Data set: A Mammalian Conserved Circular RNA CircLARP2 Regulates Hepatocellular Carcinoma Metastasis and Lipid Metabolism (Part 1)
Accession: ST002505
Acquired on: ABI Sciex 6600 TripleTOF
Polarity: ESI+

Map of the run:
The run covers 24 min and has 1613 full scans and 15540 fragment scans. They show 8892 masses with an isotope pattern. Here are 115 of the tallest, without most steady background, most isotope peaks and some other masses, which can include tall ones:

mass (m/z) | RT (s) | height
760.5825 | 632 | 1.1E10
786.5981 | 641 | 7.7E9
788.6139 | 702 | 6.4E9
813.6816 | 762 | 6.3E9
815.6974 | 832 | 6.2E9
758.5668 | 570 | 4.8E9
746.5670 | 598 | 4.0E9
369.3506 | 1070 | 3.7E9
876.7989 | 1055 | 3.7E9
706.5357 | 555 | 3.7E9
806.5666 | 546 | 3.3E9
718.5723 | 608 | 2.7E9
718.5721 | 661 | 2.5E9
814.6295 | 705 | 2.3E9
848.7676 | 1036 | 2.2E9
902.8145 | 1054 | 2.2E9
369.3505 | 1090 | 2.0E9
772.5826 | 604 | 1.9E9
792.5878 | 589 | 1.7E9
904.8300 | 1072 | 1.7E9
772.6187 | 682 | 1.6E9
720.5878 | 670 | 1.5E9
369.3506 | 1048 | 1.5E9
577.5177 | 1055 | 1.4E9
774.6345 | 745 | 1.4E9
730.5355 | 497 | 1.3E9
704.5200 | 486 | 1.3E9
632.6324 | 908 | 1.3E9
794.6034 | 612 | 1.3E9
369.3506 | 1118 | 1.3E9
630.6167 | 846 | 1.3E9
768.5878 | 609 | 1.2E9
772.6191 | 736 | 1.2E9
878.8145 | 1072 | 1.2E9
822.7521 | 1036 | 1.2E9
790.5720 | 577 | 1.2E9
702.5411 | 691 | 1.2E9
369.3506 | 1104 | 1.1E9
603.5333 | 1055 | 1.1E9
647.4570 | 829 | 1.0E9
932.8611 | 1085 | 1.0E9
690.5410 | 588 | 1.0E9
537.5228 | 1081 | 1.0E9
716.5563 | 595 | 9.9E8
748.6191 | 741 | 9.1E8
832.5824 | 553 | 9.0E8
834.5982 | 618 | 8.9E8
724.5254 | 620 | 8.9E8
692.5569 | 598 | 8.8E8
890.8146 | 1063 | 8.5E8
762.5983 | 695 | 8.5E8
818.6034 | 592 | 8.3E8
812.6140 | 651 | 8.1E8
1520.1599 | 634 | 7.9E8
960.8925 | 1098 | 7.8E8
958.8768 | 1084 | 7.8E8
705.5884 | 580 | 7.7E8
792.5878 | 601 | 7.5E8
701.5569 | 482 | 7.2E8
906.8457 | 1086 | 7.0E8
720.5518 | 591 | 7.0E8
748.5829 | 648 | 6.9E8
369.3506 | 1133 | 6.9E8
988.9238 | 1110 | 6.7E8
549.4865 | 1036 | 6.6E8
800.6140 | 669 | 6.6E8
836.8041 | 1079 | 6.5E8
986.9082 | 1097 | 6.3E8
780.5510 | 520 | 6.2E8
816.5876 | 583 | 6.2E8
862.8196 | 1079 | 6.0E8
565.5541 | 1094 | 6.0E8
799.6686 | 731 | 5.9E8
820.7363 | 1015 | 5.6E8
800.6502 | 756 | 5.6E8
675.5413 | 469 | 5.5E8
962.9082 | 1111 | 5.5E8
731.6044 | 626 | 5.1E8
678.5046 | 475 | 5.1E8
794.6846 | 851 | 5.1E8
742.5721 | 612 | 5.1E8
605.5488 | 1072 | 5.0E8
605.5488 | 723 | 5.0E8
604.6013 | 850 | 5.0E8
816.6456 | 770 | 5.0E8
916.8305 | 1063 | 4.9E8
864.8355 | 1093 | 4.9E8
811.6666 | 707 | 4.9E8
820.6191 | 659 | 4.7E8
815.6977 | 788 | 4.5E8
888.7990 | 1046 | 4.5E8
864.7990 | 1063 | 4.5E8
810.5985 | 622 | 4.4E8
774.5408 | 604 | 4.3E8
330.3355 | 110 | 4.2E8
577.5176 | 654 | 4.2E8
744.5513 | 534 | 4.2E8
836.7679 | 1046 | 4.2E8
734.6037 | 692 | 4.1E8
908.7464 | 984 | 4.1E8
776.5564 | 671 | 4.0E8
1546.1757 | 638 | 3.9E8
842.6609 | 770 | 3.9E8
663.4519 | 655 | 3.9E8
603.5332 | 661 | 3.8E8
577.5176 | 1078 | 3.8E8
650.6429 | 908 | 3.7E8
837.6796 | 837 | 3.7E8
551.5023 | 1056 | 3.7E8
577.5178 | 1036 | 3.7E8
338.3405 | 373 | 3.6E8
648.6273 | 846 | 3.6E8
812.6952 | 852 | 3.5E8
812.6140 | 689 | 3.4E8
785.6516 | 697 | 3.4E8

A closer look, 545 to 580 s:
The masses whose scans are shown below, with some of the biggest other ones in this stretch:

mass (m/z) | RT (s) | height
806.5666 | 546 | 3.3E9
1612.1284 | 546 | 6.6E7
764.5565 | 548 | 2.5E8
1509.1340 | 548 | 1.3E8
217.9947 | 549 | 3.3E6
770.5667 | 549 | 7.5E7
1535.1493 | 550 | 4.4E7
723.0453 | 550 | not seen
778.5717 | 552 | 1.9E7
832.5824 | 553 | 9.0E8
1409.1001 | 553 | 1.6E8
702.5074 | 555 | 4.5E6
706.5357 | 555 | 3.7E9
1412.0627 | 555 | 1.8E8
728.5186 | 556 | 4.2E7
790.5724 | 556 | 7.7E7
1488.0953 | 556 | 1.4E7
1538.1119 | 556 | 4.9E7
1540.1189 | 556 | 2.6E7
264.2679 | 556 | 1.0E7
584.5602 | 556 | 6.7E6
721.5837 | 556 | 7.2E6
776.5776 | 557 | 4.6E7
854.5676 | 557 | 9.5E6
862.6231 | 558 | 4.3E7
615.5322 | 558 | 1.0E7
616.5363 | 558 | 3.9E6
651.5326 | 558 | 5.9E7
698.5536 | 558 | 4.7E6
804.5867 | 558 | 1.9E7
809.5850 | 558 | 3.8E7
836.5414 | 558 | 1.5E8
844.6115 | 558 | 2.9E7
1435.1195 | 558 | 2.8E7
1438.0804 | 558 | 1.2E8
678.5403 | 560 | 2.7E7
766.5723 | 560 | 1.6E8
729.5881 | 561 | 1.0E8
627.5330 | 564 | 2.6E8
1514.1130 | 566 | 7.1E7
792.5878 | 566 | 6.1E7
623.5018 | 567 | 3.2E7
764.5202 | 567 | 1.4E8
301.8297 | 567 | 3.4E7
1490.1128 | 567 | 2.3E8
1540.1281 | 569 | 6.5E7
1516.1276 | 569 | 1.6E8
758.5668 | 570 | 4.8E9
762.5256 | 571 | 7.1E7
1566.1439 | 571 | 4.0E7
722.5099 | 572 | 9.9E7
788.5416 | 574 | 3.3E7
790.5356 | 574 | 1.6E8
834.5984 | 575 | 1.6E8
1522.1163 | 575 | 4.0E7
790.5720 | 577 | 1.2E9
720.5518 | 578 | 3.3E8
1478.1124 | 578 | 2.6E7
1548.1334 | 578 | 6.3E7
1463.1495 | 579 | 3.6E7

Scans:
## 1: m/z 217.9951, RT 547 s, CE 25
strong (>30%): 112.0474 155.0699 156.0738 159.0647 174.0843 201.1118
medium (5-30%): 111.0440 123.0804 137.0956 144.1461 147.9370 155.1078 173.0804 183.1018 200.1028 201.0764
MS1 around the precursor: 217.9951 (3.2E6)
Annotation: Unassigned.

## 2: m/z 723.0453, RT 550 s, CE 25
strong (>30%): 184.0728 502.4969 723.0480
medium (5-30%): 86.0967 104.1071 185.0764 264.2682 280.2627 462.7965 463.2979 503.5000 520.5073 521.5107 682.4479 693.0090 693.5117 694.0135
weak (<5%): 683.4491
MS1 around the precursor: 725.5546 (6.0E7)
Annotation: Fragments with one fitting formula: 104.1071 C5H14NO+, 86.0967 C5H12N+.

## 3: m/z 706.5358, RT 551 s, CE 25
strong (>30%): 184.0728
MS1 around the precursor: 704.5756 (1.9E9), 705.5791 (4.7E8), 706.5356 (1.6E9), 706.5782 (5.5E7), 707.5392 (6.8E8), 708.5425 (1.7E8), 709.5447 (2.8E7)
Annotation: [M+H]+ of PC 30:0, C38H76NO8P.
Peaks:
  m/z 184.0728 C5H15NO4P+

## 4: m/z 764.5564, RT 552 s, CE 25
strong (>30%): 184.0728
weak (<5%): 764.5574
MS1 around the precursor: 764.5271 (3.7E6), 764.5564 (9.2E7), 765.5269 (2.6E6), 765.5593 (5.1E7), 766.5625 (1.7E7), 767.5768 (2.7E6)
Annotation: C44H79NO7P+; most likely C44H78NO7P as [M+H]+. No structure assigned.
Peaks:
  m/z 184.0728 C5H15NO4P+
  m/z 764.5574 precursor

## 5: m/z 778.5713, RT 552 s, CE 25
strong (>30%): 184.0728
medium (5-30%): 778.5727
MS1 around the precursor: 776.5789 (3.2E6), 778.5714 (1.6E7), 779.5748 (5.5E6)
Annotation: Ion formula probably C45H81NO7P+.
Peaks:
  m/z 184.0728 C5H15NO4P+
  m/z 778.5727 precursor

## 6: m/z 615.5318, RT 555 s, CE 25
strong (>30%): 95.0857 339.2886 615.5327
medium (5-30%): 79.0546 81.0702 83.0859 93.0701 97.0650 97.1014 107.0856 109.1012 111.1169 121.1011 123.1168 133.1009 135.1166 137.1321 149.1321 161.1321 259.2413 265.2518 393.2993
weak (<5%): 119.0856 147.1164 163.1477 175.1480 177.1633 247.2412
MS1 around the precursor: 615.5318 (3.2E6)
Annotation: C40H71O4+; most likely C40H72O5 as [M+H-H2O]+. No structure assigned.
Peaks:
  m/z 79.0546 C6H7+
  m/z 81.0702 C6H9+
  m/z 83.0859 C6H11+
  m/z 93.0701 C7H9+
  m/z 95.0857 C7H11+
  m/z 97.0650 C6H9O+
  m/z 97.1014 C7H13+
  m/z 107.0856 C8H11+
  m/z 109.1012 C8H13+
  m/z 111.1169 C8H15+
  m/z 119.0856 C9H11+
  m/z 121.1011 C9H13+
  m/z 123.1168 C9H15+
  m/z 133.1009 C10H13+
  m/z 135.1166 C10H15+
  m/z 137.1321 C10H17+
  m/z 147.1164 C11H15+
  m/z 149.1321 C11H17+
  m/z 161.1321 C12H17+
  m/z 163.1477 C12H19+
  m/z 175.1480 C13H19+
  m/z 177.1633 C13H21+
  m/z 247.2412 C18H31+
  m/z 259.2413 C19H31+
  m/z 265.2518 C18H33O+
  m/z 339.2886 C21H39O3+
  m/z 393.2993 C24H41O4+
  m/z 615.5327 precursor

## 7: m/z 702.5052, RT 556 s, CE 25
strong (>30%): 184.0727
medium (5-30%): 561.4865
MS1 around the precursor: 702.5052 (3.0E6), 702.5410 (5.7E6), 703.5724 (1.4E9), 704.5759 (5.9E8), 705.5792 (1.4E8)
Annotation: The ion is C38H73NO8P+. Class: Glycerophospholipids.
Peaks:
  m/z 184.0727 C5H15NO4P+
  m/z 561.4865 C36H65O4+

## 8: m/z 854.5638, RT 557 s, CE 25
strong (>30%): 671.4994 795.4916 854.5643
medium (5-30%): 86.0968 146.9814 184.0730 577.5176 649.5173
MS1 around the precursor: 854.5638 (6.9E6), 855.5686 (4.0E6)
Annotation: C48H82NNaO8P+; most likely C48H82NO8P as [M+Na]+. No structure assigned.
Peaks:
  m/z 86.0968 C5H12N+
  m/z 146.9814 C2H5NaO4P+
  m/z 795.4916 C45H73NaO8P+ loss of C3H9N
  m/z 854.5643 precursor

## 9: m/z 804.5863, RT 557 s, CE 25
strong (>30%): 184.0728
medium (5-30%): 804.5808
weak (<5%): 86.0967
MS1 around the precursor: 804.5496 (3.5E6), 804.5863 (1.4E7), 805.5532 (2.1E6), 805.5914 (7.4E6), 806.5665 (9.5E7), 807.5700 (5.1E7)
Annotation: The ion is C47H83NO7P+. A better scan would help confirm this.
Peaks:
  m/z 86.0967 C5H12N+
  m/z 184.0728 C5H15NO4P+

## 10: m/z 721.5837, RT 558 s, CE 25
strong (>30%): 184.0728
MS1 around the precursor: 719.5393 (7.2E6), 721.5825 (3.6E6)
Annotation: C39H82N2O7P+; most likely C39H81N2O7P as [M+H]+. No structure assigned.
Peaks:
  m/z 184.0728 C5H15NO4P+

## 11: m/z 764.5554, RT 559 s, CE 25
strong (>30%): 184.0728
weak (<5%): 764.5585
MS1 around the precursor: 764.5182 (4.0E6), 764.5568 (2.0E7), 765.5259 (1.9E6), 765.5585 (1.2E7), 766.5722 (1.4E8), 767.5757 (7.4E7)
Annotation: Ion formula probably C42H80NNaO7P+. Another ion of the same compound would help confirm this.

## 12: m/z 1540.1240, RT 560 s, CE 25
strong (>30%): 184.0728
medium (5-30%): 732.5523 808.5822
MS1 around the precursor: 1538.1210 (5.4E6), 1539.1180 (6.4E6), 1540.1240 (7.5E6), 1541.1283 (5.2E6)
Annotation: Ion formula probably C86H161N2O16P2+.
Peaks:
  m/z 184.0728 C5H15NO4P+

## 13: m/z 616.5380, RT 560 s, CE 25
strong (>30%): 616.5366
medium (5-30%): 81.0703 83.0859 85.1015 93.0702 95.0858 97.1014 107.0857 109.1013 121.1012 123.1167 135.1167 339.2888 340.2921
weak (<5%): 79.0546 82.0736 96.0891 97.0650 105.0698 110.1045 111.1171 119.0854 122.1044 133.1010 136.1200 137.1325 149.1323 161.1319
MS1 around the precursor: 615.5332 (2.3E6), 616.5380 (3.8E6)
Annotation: Ion formula probably C40H71O4+.

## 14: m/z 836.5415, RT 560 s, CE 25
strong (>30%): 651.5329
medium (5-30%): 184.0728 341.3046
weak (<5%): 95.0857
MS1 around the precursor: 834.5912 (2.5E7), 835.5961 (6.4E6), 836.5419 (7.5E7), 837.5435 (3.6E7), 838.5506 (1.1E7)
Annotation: PS 40:6, C46H78NO10P, [M+H]+; phosphatidylserine by its class-specific fragments.
Peaks:
  m/z 95.0857 C7H11+
  m/z 341.3046 C21H41O3+

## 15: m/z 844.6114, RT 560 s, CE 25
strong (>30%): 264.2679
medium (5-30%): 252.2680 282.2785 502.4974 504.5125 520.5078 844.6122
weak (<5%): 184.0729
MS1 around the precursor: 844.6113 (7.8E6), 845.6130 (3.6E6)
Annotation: Likely the lipid Hex2Cer 34:1;O2 (C46H87NO13, [M+H-H2O]+).
Peaks:
  m/z 252.2680 C17H34N+
  m/z 264.2679 C18H34N+
  m/z 282.2785 C18H36NO+
  m/z 502.4974 C34H64NO+
  m/z 504.5125 C34H66NO+
  m/z 520.5078 C34H66NO2+
  m/z 844.6122 precursor

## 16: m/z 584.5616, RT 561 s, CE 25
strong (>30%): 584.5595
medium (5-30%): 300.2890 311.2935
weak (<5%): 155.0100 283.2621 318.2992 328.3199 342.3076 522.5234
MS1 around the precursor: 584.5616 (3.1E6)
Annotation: Ion formula probably C36H74NO4+.

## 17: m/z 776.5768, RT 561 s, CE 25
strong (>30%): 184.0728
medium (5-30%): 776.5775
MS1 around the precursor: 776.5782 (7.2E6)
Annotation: C42H83NO9P+; most likely C42H82NO9P as [M+H]+. No structure assigned.
Peaks:
  m/z 184.0728 C5H15NO4P+
  m/z 776.5775 precursor

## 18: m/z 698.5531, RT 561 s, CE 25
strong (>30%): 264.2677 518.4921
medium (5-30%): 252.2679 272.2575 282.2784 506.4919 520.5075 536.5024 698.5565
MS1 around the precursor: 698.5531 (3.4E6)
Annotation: hexosylceramide; HexCer 18:1;O2/16:1; C40H75NO8; [M+H]+.
Peaks:
  m/z 252.2679 C17H34N+
  m/z 264.2677 C18H34N+
  m/z 272.2575 C16H34NO2+
  m/z 282.2784 C18H36NO+
  m/z 506.4919 C33H64NO2+
  m/z 518.4921 C34H64NO2+
  m/z 520.5075 C34H66NO2+
  m/z 536.5024 C34H66NO3+
  m/z 698.5565 precursor

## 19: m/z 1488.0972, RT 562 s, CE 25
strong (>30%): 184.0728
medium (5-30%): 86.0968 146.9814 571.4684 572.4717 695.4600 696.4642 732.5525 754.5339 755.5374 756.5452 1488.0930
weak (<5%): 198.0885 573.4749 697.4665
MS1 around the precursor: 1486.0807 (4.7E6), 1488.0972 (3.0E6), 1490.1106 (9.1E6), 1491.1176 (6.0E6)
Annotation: Ion formula probably C82H157N2O16P2+.
Peaks:
  m/z 86.0968 C5H12N+
  m/z 184.0728 C5H15NO4P+
  m/z 198.0885 C6H17NO4P+
  m/z 1488.0930 precursor

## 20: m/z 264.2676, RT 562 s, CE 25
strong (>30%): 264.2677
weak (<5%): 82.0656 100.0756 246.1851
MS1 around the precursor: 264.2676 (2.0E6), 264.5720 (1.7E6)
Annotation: The ion is C18H34N+.

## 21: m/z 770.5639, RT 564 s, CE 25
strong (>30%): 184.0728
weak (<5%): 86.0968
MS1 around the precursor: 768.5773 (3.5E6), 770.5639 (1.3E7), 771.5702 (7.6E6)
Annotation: Ion formula probably C43H81NO8P+.
Peaks:
  m/z 86.0968 C5H12N+
  m/z 184.0728 C5H15NO4P+

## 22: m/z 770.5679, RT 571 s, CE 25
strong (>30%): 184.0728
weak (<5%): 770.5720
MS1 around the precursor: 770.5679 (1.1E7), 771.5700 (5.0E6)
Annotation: Ion formula probably C43H81NO8P+.
Peaks:
  m/z 184.0728 C5H15NO4P+
  m/z 770.5720 precursor

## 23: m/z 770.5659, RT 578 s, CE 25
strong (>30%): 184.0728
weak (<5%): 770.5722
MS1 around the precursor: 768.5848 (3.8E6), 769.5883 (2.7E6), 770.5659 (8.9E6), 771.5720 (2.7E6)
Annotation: Ion formula probably C43H81NO8P+.
Peaks:
  m/z 184.0728 C5H15NO4P+
  m/z 770.5722 precursor

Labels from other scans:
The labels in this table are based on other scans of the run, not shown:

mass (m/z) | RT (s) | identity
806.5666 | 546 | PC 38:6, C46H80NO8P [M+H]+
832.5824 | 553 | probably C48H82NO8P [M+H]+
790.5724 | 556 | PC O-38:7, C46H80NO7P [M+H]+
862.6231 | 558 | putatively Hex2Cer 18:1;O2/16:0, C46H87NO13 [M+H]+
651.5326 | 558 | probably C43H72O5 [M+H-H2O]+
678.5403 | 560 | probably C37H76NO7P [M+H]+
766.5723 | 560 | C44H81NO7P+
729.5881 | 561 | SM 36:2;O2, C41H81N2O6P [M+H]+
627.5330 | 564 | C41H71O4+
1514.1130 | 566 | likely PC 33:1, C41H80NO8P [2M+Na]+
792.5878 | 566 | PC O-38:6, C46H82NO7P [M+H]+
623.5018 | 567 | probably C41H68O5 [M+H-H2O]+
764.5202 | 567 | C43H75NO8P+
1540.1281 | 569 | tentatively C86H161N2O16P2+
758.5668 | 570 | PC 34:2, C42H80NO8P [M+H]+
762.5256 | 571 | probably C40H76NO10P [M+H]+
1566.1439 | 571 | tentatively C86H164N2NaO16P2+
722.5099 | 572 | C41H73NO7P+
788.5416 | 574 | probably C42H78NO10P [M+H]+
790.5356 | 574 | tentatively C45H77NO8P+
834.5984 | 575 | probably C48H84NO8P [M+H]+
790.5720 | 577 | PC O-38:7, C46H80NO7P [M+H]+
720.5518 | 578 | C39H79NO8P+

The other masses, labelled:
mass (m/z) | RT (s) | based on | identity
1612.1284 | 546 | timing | probably [2M+H]+ of the molecule that gives 806.5666 (PC 38:6)
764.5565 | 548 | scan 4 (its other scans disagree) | probably C44H78NO7P [M+H]+
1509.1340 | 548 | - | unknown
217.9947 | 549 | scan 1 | unknown
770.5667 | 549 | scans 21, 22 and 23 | tentatively C43H81NO8P+
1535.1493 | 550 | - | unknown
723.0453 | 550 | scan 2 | unknown
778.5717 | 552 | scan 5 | tentatively C45H81NO7P+
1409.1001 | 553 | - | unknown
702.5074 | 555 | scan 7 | C38H73NO8P+
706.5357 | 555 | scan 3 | PC 30:0, C38H76NO8P [M+H]+
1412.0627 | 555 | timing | probably [2M+H]+ of the molecule that gives 706.5357 (PC 30:0)
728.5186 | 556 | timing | probably [M+Na]+ of the molecule that gives 706.5357 (PC 30:0)
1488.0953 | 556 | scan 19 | tentatively C82H157N2O16P2+
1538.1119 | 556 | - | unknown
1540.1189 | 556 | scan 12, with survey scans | probably an isotope peak of 1538.1119, and not the ion that its scan alone suggests
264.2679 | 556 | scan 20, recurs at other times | probably C18H34N+ (perhaps background, or a peak's tail)
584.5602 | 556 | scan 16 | tentatively C36H74NO4+
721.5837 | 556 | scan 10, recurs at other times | probably C39H81N2O7P [M+H]+ (perhaps background, or a peak's tail)
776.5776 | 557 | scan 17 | probably C42H82NO9P [M+H]+
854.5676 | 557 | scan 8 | probably C48H82NO8P [M+Na]+
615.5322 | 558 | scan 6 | probably C40H72O5 [M+H-H2O]+
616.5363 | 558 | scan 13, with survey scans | probably an isotope peak of 615.5322
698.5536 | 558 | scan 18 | HexCer 18:1;O2/16:1, C40H75NO8 [M+H]+
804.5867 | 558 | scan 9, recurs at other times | probably C47H83NO7P+ (perhaps background, or a peak's tail)
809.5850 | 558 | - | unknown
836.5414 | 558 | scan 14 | PS 40:6, C46H78NO10P [M+H]+
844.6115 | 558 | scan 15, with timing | probably [M+H-H2O]+ of the molecule that gives 862.6231 (putatively Hex2Cer 18:1;O2/16:0)
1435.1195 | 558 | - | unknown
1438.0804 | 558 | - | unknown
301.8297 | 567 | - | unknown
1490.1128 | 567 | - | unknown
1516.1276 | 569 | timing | probably [2M+H]+ of the molecule that gives 758.5668 (PC 34:2)
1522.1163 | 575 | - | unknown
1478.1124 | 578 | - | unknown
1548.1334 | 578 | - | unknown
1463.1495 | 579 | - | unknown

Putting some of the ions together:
- At 546 s, 2 masses probably come from one molecule, PC 38:6 (C46H80NO8P): 806.5666 [M+H]+ and 1612.1284 [2M+H]+.
- At 555 s, 3 masses probably come from one molecule, PC 30:0 (C38H76NO8P): 706.5357 [M+H]+, 728.5186 [M+Na]+ and 1412.0627 [2M+H]+.
- At 558 s, 2 masses probably come from one molecule, putatively Hex2Cer 18:1;O2/16:0 (C46H87NO13): 862.6231 [M+H]+ and 844.6115 [M+H-H2O]+.
- At 570 s, 2 masses probably come from one molecule, PC 34:2 (C42H80NO8P): 758.5668 [M+H]+ and 1516.1276 [2M+H]+.